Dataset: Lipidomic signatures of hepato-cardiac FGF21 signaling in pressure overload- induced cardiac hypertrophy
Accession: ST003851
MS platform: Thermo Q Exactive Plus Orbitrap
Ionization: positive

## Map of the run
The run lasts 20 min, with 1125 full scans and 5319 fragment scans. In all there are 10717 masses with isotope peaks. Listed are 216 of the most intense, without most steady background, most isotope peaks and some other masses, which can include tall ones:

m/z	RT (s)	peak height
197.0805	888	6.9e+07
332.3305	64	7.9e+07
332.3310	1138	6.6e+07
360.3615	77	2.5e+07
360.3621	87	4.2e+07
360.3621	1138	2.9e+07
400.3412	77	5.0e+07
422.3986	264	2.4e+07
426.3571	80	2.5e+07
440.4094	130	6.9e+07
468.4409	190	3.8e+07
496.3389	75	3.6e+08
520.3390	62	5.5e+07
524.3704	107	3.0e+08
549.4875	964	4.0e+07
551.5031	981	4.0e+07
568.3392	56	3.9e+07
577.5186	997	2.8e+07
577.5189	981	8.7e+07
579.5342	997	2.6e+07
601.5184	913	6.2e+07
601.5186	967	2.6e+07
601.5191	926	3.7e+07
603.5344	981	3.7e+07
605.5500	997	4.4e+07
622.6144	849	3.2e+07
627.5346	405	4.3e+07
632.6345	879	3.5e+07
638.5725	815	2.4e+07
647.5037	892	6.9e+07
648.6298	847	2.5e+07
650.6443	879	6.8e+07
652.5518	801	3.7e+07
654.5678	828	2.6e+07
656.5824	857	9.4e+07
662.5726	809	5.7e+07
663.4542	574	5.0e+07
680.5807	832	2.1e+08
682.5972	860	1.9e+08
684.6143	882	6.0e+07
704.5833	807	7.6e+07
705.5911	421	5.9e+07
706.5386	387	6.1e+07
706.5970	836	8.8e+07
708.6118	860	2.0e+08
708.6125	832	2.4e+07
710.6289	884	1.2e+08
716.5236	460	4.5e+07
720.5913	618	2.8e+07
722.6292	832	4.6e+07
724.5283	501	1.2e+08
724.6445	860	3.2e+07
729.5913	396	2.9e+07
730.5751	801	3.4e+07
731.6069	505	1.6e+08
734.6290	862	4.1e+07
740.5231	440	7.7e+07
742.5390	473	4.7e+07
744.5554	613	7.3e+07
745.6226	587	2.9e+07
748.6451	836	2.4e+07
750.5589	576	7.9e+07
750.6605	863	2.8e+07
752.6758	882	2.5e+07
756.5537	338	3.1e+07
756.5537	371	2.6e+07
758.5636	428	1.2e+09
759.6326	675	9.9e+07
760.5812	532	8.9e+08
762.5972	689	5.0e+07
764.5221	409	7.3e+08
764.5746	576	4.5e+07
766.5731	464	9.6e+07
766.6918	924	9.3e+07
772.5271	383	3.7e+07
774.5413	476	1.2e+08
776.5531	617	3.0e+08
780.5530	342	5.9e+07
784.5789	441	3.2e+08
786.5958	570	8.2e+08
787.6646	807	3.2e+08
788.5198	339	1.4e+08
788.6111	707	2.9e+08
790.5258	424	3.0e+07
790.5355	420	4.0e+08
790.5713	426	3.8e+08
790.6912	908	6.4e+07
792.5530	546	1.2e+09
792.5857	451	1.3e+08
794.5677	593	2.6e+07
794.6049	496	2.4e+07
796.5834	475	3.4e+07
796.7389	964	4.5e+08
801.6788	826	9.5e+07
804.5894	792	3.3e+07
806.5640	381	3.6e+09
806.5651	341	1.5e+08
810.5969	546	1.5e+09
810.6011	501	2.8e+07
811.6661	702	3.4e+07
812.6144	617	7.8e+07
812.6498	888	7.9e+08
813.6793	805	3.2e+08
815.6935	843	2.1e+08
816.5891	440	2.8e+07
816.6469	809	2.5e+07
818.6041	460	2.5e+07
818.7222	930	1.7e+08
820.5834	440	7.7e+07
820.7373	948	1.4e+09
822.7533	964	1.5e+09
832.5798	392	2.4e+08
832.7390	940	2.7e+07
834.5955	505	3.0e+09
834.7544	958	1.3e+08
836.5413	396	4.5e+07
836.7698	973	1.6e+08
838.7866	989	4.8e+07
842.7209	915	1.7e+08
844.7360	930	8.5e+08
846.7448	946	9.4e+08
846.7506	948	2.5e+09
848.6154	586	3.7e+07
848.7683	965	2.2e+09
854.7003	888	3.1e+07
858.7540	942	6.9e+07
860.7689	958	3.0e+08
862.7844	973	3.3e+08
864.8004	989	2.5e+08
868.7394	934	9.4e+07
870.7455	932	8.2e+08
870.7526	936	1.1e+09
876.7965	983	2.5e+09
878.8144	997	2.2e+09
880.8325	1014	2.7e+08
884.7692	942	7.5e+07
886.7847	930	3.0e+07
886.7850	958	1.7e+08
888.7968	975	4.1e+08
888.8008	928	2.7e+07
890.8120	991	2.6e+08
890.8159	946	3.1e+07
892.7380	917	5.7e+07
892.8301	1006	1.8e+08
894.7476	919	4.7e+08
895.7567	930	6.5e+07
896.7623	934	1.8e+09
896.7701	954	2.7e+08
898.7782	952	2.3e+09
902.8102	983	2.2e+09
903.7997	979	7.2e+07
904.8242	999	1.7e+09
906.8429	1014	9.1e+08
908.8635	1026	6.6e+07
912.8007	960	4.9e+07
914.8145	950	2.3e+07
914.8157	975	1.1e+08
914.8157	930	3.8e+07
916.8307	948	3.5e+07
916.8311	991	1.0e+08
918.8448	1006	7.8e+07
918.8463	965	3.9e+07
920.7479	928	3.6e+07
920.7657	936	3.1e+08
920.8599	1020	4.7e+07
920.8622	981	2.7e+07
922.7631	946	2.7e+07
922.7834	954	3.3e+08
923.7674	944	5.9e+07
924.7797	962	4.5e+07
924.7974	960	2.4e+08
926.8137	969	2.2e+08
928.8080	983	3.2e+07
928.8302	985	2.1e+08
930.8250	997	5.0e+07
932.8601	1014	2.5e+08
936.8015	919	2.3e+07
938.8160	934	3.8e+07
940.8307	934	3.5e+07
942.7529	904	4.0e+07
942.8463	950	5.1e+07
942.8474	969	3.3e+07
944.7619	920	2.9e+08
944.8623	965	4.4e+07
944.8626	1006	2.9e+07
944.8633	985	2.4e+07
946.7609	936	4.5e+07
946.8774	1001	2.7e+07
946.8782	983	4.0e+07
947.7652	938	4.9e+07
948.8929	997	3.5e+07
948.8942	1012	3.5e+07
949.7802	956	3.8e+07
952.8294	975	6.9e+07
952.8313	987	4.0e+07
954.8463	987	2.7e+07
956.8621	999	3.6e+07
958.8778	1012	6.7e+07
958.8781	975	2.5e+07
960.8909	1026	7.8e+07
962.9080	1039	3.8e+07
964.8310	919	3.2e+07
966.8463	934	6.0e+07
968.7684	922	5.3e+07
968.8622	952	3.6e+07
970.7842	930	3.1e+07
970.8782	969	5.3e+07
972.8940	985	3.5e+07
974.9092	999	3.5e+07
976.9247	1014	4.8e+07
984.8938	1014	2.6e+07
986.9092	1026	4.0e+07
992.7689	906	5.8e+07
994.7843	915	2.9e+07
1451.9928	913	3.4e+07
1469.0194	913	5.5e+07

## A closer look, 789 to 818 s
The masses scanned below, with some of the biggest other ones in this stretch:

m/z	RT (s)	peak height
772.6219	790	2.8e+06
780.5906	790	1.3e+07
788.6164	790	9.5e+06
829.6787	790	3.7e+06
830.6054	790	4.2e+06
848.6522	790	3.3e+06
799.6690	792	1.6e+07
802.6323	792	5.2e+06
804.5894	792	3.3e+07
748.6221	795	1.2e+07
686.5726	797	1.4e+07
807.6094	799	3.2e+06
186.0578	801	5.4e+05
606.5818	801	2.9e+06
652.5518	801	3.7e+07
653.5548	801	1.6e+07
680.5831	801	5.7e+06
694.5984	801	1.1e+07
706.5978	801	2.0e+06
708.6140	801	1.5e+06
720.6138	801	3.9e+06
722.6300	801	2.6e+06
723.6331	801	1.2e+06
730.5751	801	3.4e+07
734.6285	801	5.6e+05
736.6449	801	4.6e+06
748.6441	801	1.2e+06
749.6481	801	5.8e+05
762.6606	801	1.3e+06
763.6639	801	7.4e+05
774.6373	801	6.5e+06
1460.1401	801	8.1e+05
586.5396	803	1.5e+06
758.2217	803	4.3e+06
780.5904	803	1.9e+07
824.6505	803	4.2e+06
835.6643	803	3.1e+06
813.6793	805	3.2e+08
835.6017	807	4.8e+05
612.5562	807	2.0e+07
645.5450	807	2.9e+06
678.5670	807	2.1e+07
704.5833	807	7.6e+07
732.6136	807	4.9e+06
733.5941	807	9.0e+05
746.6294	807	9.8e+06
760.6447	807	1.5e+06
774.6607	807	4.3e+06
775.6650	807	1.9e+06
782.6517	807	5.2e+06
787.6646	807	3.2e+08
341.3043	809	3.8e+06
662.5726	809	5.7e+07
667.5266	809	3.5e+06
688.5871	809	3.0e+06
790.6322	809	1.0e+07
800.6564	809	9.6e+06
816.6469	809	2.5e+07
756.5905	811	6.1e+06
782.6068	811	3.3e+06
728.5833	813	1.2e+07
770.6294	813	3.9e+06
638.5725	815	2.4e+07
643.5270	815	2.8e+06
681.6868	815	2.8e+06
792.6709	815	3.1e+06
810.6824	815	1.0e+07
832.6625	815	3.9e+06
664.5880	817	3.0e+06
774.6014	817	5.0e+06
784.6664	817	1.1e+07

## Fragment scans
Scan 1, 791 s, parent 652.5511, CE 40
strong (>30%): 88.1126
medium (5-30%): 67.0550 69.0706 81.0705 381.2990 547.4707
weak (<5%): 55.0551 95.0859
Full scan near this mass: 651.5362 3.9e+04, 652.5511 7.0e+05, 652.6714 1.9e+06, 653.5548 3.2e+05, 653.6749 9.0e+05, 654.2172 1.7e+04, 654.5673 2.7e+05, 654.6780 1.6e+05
Fragment formulas: 547.4707 C35H63O4+, 381.2990 C23H41O4+. The ion is C39H74NO6+.

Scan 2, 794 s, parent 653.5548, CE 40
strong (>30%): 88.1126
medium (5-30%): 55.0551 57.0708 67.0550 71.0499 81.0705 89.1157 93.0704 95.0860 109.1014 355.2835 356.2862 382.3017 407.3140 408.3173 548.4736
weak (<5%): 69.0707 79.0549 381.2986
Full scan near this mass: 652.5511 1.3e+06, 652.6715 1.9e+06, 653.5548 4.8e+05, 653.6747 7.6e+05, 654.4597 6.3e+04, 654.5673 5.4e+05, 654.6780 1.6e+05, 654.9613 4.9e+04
The ion is C39H74NO6+. The selected precursor is its M+1 isotope peak. The spectrum may be mixed.

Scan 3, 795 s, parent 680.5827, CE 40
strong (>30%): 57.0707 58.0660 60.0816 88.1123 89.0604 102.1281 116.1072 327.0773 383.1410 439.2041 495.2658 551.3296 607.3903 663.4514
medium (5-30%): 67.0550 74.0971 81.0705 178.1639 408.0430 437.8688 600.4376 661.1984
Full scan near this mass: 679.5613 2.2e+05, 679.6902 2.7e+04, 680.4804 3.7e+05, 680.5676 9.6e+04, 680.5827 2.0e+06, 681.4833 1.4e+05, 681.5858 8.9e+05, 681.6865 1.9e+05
Assigned ions: 81.0705 C6H9+, 67.0550 C5H7+, 57.0707 C4H9+. Tentative composition C41H78NO6+.

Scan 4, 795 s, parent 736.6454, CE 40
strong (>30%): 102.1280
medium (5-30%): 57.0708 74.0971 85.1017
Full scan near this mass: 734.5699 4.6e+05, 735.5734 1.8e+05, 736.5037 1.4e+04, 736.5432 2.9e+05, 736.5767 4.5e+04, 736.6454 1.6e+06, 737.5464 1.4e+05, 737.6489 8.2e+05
Peaks explained: 85.1017 C6H13+, 57.0708 C4H9+. Tentative composition C45H86NO6+.

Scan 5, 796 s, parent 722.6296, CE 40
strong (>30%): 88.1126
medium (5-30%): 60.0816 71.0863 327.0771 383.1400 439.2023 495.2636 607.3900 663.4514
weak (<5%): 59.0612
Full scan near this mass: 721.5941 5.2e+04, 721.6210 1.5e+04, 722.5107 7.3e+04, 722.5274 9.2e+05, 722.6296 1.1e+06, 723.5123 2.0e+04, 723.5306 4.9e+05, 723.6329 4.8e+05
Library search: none. No confident formula. By mass alone: 88.1126 C5H14N+, 71.0863 C5H11+, 60.0816 C3H10N+.

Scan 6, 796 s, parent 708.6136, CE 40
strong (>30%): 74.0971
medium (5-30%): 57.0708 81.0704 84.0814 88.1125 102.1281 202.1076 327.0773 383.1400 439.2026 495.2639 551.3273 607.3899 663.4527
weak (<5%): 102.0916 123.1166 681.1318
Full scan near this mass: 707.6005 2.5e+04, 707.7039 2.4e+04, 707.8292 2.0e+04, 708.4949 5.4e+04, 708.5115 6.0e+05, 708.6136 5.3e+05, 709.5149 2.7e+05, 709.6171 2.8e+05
Fragment formulas: 202.1076 C9H16NO4+, 123.1166 C9H15+, 81.0704 C6H9+, 57.0708 C4H9+. Tentative composition C43H82NO6+. The spectrum may be mixed.

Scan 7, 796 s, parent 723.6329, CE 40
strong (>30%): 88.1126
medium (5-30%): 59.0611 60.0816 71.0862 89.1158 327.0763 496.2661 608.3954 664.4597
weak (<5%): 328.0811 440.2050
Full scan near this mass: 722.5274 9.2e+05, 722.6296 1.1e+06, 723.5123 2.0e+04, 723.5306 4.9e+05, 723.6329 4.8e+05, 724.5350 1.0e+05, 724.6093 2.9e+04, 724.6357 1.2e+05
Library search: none. No confident formula. By mass alone: 88.1126 C5H14N+, 71.0862 C5H11+, 60.0816 C3H10N+, 59.0611 C2H7N2+. The spectrum may be mixed.

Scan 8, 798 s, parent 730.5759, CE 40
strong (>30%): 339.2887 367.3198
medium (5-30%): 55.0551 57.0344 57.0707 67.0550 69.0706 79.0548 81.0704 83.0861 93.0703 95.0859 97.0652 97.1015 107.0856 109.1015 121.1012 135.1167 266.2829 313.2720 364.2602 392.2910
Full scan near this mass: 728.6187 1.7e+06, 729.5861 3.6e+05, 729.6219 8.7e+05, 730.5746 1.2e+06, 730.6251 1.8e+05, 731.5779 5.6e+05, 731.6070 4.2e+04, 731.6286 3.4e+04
Peaks explained: 367.3198 C23H43O3+, 364.2602 C18H39NO4P+, 339.2887 C21H39O3+, 69.0706 C5H9+. Lipid PE O-36:2 (C41H80NO7P, [M+H]+); chains and positions are not fixed.

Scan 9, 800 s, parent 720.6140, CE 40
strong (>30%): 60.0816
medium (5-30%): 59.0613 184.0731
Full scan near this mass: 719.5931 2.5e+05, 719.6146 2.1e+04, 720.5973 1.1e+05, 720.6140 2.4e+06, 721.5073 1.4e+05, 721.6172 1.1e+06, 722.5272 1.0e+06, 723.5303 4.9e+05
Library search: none. No confident formula. By mass alone: 60.0816 C3H10N+, 59.0613 C2H7N2+.

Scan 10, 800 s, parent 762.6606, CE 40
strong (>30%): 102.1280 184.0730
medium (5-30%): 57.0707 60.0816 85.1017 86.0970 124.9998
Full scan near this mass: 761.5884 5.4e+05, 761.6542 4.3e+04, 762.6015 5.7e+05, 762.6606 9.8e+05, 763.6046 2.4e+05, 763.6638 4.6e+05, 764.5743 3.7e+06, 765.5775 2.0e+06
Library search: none. No confident formula. By mass alone: 102.1280 C6H16N+, 86.0970 C5H12N+, 85.1017 C6H13+, 60.0816 C3H10N+, 57.0707 C4H9+.

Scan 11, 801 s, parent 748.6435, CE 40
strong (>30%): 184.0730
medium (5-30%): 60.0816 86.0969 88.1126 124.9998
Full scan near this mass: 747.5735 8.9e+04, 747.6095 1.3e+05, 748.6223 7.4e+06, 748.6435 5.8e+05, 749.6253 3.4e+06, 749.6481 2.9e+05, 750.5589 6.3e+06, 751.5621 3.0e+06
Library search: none. No confident formula. By mass alone: 88.1126 C5H14N+, 86.0969 C5H12N+, 60.0816 C3H10N+. The spectrum may be mixed.

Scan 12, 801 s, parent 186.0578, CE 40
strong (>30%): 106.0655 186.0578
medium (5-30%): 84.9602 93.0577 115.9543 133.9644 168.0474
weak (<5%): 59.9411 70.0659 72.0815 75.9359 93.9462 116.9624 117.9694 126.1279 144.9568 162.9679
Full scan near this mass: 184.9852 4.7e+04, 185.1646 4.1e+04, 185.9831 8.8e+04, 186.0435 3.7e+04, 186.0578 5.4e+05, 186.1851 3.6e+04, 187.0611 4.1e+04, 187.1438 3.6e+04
Tentative composition C8H12NO2S+. This spectrum alone may not be enough to confirm it.

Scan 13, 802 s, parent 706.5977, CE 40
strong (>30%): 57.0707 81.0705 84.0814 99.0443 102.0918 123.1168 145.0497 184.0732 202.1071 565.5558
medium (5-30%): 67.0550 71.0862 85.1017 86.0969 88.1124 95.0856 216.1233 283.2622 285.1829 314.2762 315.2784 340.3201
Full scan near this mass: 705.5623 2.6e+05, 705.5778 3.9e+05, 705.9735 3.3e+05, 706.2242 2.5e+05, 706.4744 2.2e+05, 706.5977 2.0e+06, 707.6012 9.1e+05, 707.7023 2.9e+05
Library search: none. Formula candidates: C43H80NO6+, score 0.87. Assuming C43H80NO6+: peaks explained: 565.5558 C37H73O3+, 202.1071 C9H16NO4+, 145.0497 C6H9O4+, 123.1168 C9H15+, 81.0705 C6H9+, 57.0707 C4H9+.

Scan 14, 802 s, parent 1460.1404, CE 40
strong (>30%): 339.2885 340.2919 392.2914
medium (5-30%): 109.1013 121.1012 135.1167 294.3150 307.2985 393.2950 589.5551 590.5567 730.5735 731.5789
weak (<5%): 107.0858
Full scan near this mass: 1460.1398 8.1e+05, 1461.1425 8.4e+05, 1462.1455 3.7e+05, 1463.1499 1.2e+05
Likely the lipid PE O-36:2 (C41H80NO7P, [2M+H]+). This ion alone may not settle the call.

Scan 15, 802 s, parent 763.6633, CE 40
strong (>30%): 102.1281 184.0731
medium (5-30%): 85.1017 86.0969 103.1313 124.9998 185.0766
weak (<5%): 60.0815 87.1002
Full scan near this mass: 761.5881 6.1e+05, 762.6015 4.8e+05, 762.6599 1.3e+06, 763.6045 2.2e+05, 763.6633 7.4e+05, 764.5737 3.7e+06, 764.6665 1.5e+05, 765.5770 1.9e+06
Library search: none. No confident formula. By mass alone: 102.1281 C6H16N+, 86.0969 C5H12N+, 85.1017 C6H13+.

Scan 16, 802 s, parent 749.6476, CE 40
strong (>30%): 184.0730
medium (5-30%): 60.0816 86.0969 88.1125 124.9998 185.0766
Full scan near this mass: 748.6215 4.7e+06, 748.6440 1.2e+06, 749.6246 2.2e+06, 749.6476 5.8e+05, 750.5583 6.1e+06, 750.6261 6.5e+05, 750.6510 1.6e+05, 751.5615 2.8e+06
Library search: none. No confident formula. By mass alone: 88.1125 C5H14N+, 86.0969 C5H12N+, 60.0816 C3H10N+. The spectrum may be mixed.

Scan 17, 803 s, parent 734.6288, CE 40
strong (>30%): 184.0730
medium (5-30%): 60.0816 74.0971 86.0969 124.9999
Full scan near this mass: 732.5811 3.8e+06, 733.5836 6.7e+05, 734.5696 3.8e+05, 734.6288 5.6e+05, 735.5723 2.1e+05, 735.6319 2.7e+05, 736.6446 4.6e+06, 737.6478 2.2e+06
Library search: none. No confident formula. By mass alone: 86.0969 C5H12N+, 74.0971 C4H12N+, 60.0816 C3H10N+.

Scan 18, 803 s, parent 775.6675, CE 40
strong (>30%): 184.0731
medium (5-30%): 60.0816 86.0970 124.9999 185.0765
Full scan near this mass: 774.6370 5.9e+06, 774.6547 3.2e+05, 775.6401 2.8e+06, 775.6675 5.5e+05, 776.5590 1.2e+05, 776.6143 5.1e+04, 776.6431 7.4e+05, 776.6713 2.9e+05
Fragment formulas: 184.0731 C5H15NO4P+, 124.9999 C2H6O4P+, 86.0970 C5H12N+, 60.0816 C3H10N+. Likely formula C44H91N2O6P ([M+H]+, ion C44H92N2O6P+). Likely class: Sphingolipids.

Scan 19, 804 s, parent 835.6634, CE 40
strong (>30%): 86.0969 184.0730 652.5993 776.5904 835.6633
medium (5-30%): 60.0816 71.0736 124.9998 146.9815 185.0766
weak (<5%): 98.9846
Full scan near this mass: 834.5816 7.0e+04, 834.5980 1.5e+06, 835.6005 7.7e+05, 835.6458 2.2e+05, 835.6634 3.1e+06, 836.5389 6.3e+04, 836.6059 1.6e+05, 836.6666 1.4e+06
Peaks explained: 86.0969 C5H12N+, 60.0816 C3H10N+. The ion is C47H93N2NaO6P+. Likely class: Sphingolipids.

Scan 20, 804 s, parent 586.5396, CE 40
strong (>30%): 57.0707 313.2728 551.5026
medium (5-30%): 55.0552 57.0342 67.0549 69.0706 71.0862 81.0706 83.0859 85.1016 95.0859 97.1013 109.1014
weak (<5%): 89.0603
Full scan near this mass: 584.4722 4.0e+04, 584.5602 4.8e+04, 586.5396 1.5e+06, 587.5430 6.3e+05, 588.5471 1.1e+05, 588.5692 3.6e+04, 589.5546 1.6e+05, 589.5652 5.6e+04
DG 16:0_16:0, C35H68O5, [M+NH4]+; diacylglycerol by its class-specific fragments.

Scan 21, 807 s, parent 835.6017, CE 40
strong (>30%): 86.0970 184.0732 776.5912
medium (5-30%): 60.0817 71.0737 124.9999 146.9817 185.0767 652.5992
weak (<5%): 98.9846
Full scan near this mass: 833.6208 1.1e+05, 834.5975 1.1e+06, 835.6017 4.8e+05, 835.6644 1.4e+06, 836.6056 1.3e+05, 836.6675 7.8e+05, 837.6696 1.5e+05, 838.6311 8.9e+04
Lipid PC 40:6 (C48H84NO8P, [M+H]+); chains and positions are not fixed. The selected precursor is its M+1 isotope peak. The spectrum may be mixed.

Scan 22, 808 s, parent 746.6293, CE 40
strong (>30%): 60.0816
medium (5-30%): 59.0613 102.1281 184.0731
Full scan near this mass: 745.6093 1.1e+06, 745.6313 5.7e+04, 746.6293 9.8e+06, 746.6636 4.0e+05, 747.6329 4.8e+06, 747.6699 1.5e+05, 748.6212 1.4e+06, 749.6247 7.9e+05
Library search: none. No confident formula. By mass alone: 102.1281 C6H16N+, 60.0816 C3H10N+, 59.0613 C2H7N2+.

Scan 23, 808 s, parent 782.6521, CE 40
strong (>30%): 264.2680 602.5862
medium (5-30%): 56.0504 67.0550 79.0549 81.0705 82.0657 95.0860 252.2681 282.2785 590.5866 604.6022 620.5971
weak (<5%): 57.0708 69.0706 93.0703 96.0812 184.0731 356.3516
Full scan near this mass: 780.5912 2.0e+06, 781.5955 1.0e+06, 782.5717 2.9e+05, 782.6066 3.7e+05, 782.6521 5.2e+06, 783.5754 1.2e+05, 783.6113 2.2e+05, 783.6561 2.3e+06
Fragment formulas: 602.5862 C40H76NO2+, 264.2680 C18H34N+. Lipid: HexCer 18:1;O2/22:1 (C46H87NO8, [M+H]+).

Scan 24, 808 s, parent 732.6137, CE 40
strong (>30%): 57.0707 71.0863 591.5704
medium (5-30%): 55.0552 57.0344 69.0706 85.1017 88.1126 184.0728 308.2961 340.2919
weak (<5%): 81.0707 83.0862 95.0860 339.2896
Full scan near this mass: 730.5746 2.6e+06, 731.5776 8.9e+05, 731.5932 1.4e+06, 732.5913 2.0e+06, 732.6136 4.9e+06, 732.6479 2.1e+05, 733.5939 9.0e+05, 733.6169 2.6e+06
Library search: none. Formula candidates: C45H82NO6+, score 0.78. Assuming C45H82NO6+: peaks explained: 591.5704 C39H75O3+, 85.1017 C6H13+, 71.0863 C5H11+, 57.0707 C4H9+.

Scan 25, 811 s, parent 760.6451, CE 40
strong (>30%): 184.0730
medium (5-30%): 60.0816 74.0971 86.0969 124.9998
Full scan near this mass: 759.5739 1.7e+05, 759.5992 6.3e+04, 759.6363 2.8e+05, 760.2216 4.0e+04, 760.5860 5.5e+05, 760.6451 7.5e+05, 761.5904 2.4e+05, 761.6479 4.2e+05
A weak lead: SM 38:1;O2, C43H87N2O6P, [M+H]+. The selected precursor is its M+1 isotope peak.

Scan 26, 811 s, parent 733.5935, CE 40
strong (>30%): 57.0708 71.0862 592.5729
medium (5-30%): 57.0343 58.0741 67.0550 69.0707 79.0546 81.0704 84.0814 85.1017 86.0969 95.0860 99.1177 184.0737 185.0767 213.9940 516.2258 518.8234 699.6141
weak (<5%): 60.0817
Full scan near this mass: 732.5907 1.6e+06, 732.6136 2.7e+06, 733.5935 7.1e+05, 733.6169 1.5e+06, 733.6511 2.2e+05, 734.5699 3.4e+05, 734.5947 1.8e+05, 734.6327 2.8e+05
The ion is C41H83NO7P+. Likely class: Glycerophospholipids. The selected precursor is its M+1 isotope peak. The spectrum may be mixed.

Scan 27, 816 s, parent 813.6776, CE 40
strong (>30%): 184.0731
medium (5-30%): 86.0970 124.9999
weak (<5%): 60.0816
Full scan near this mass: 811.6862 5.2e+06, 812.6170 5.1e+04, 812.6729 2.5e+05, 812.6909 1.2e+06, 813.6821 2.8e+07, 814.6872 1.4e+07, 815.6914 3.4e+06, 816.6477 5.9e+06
Assigned product ions: 184.0731 C5H15NO4P+, 86.0970 C5H12N+. Lipid SM 42:2;O2 (C47H93N2O6P, [M+H]+); chains and positions are not fixed.

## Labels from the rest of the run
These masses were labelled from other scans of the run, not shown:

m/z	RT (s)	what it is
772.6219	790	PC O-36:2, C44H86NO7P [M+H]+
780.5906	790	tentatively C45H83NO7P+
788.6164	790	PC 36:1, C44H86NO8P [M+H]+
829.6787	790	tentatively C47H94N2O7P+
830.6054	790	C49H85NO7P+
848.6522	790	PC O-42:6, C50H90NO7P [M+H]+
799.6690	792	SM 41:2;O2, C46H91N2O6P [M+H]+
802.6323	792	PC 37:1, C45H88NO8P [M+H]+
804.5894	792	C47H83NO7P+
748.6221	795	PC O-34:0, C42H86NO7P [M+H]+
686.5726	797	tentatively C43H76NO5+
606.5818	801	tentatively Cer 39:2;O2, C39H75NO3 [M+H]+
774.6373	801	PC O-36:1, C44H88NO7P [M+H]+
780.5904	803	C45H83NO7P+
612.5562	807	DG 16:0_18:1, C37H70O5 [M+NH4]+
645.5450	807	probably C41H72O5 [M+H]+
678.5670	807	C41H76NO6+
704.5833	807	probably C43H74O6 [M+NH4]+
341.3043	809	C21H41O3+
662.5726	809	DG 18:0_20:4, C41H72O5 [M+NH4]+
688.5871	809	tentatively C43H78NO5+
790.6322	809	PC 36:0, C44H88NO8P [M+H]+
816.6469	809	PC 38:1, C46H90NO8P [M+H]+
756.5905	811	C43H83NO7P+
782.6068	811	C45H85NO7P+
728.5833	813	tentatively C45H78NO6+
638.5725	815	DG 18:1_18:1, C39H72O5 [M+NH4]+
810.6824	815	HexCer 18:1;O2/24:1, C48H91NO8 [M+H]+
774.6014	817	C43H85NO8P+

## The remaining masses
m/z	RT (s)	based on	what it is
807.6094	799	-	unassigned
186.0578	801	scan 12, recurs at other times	tentatively C8H12NO2S+ (perhaps background, or a peak's tail)
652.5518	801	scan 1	C39H74NO6+
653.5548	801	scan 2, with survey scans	probably an isotope peak of 652.5518
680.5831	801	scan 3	tentatively C41H78NO6+
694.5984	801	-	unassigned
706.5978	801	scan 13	unassigned
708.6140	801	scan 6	tentatively C43H82NO6+ (the spectrum may be mixed)
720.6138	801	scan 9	unassigned
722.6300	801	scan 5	unassigned
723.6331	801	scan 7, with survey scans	probably an isotope peak of 722.6300
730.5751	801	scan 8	PE O-36:2, C41H80NO7P [M+H]+
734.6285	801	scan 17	unassigned
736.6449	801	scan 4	tentatively C45H86NO6+
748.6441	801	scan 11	unassigned
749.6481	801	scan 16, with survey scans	probably an isotope peak of 748.6441
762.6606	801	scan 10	unassigned
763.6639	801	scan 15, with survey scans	probably an isotope peak of 762.6606
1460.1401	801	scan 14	likely PE O-36:2, C41H80NO7P [2M+H]+
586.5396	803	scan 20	DG 16:0_16:0, C35H68O5 [M+NH4]+
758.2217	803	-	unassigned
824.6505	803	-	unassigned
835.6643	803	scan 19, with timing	probably [M+Na]+ of the molecule that gives 813.6793 (SM 42:2;O2)
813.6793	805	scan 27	SM 42:2;O2, C47H93N2O6P [M+H]+
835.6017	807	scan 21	perhaps an isotope peak of C48H85NO8P+
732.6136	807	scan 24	unassigned
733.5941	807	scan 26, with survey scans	probably an isotope peak of 731.5936
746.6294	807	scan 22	unassigned
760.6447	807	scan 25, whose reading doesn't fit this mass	unassigned
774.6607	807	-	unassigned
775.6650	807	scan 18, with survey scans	probably an isotope peak of 774.6607, and not the ion that its scan alone suggests
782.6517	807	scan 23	HexCer 18:1;O2/22:1, C46H87NO8 [M+H]+
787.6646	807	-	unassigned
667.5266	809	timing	probably [M+Na]+ of the molecule that gives 662.5726 (DG 18:0_20:4)
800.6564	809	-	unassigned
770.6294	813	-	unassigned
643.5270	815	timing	probably [M+Na]+ of the molecule that gives 638.5725 (DG 18:1_18:1)
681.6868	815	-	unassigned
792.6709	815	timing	probably [M+H-H2O]+ of the molecule that gives 810.6824 (HexCer 18:1;O2/24:1)
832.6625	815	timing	probably [M+Na]+ of the molecule that gives 810.6824 (HexCer 18:1;O2/24:1)
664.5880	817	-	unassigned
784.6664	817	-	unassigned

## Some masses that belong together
- At 805 s, 2 masses probably come from one molecule, SM 42:2;O2 (C47H93N2O6P): 813.6793 [M+H]+ and 835.6643 [M+Na]+.
- At 809 s, 2 masses probably come from one molecule, DG 18:0_20:4 (C41H72O5): 662.5726 [M+NH4]+ and 667.5266 [M+Na]+.
- At 815 s, 2 masses probably come from one molecule, DG 18:1_18:1 (C39H72O5): 638.5725 [M+NH4]+ and 643.5270 [M+Na]+.
- At 815 s, 3 masses probably come from one molecule, HexCer 18:1;O2/24:1 (C48H91NO8): 810.6824 [M+H]+, 832.6625 [M+Na]+ and 792.6709 [M+H-H2O]+.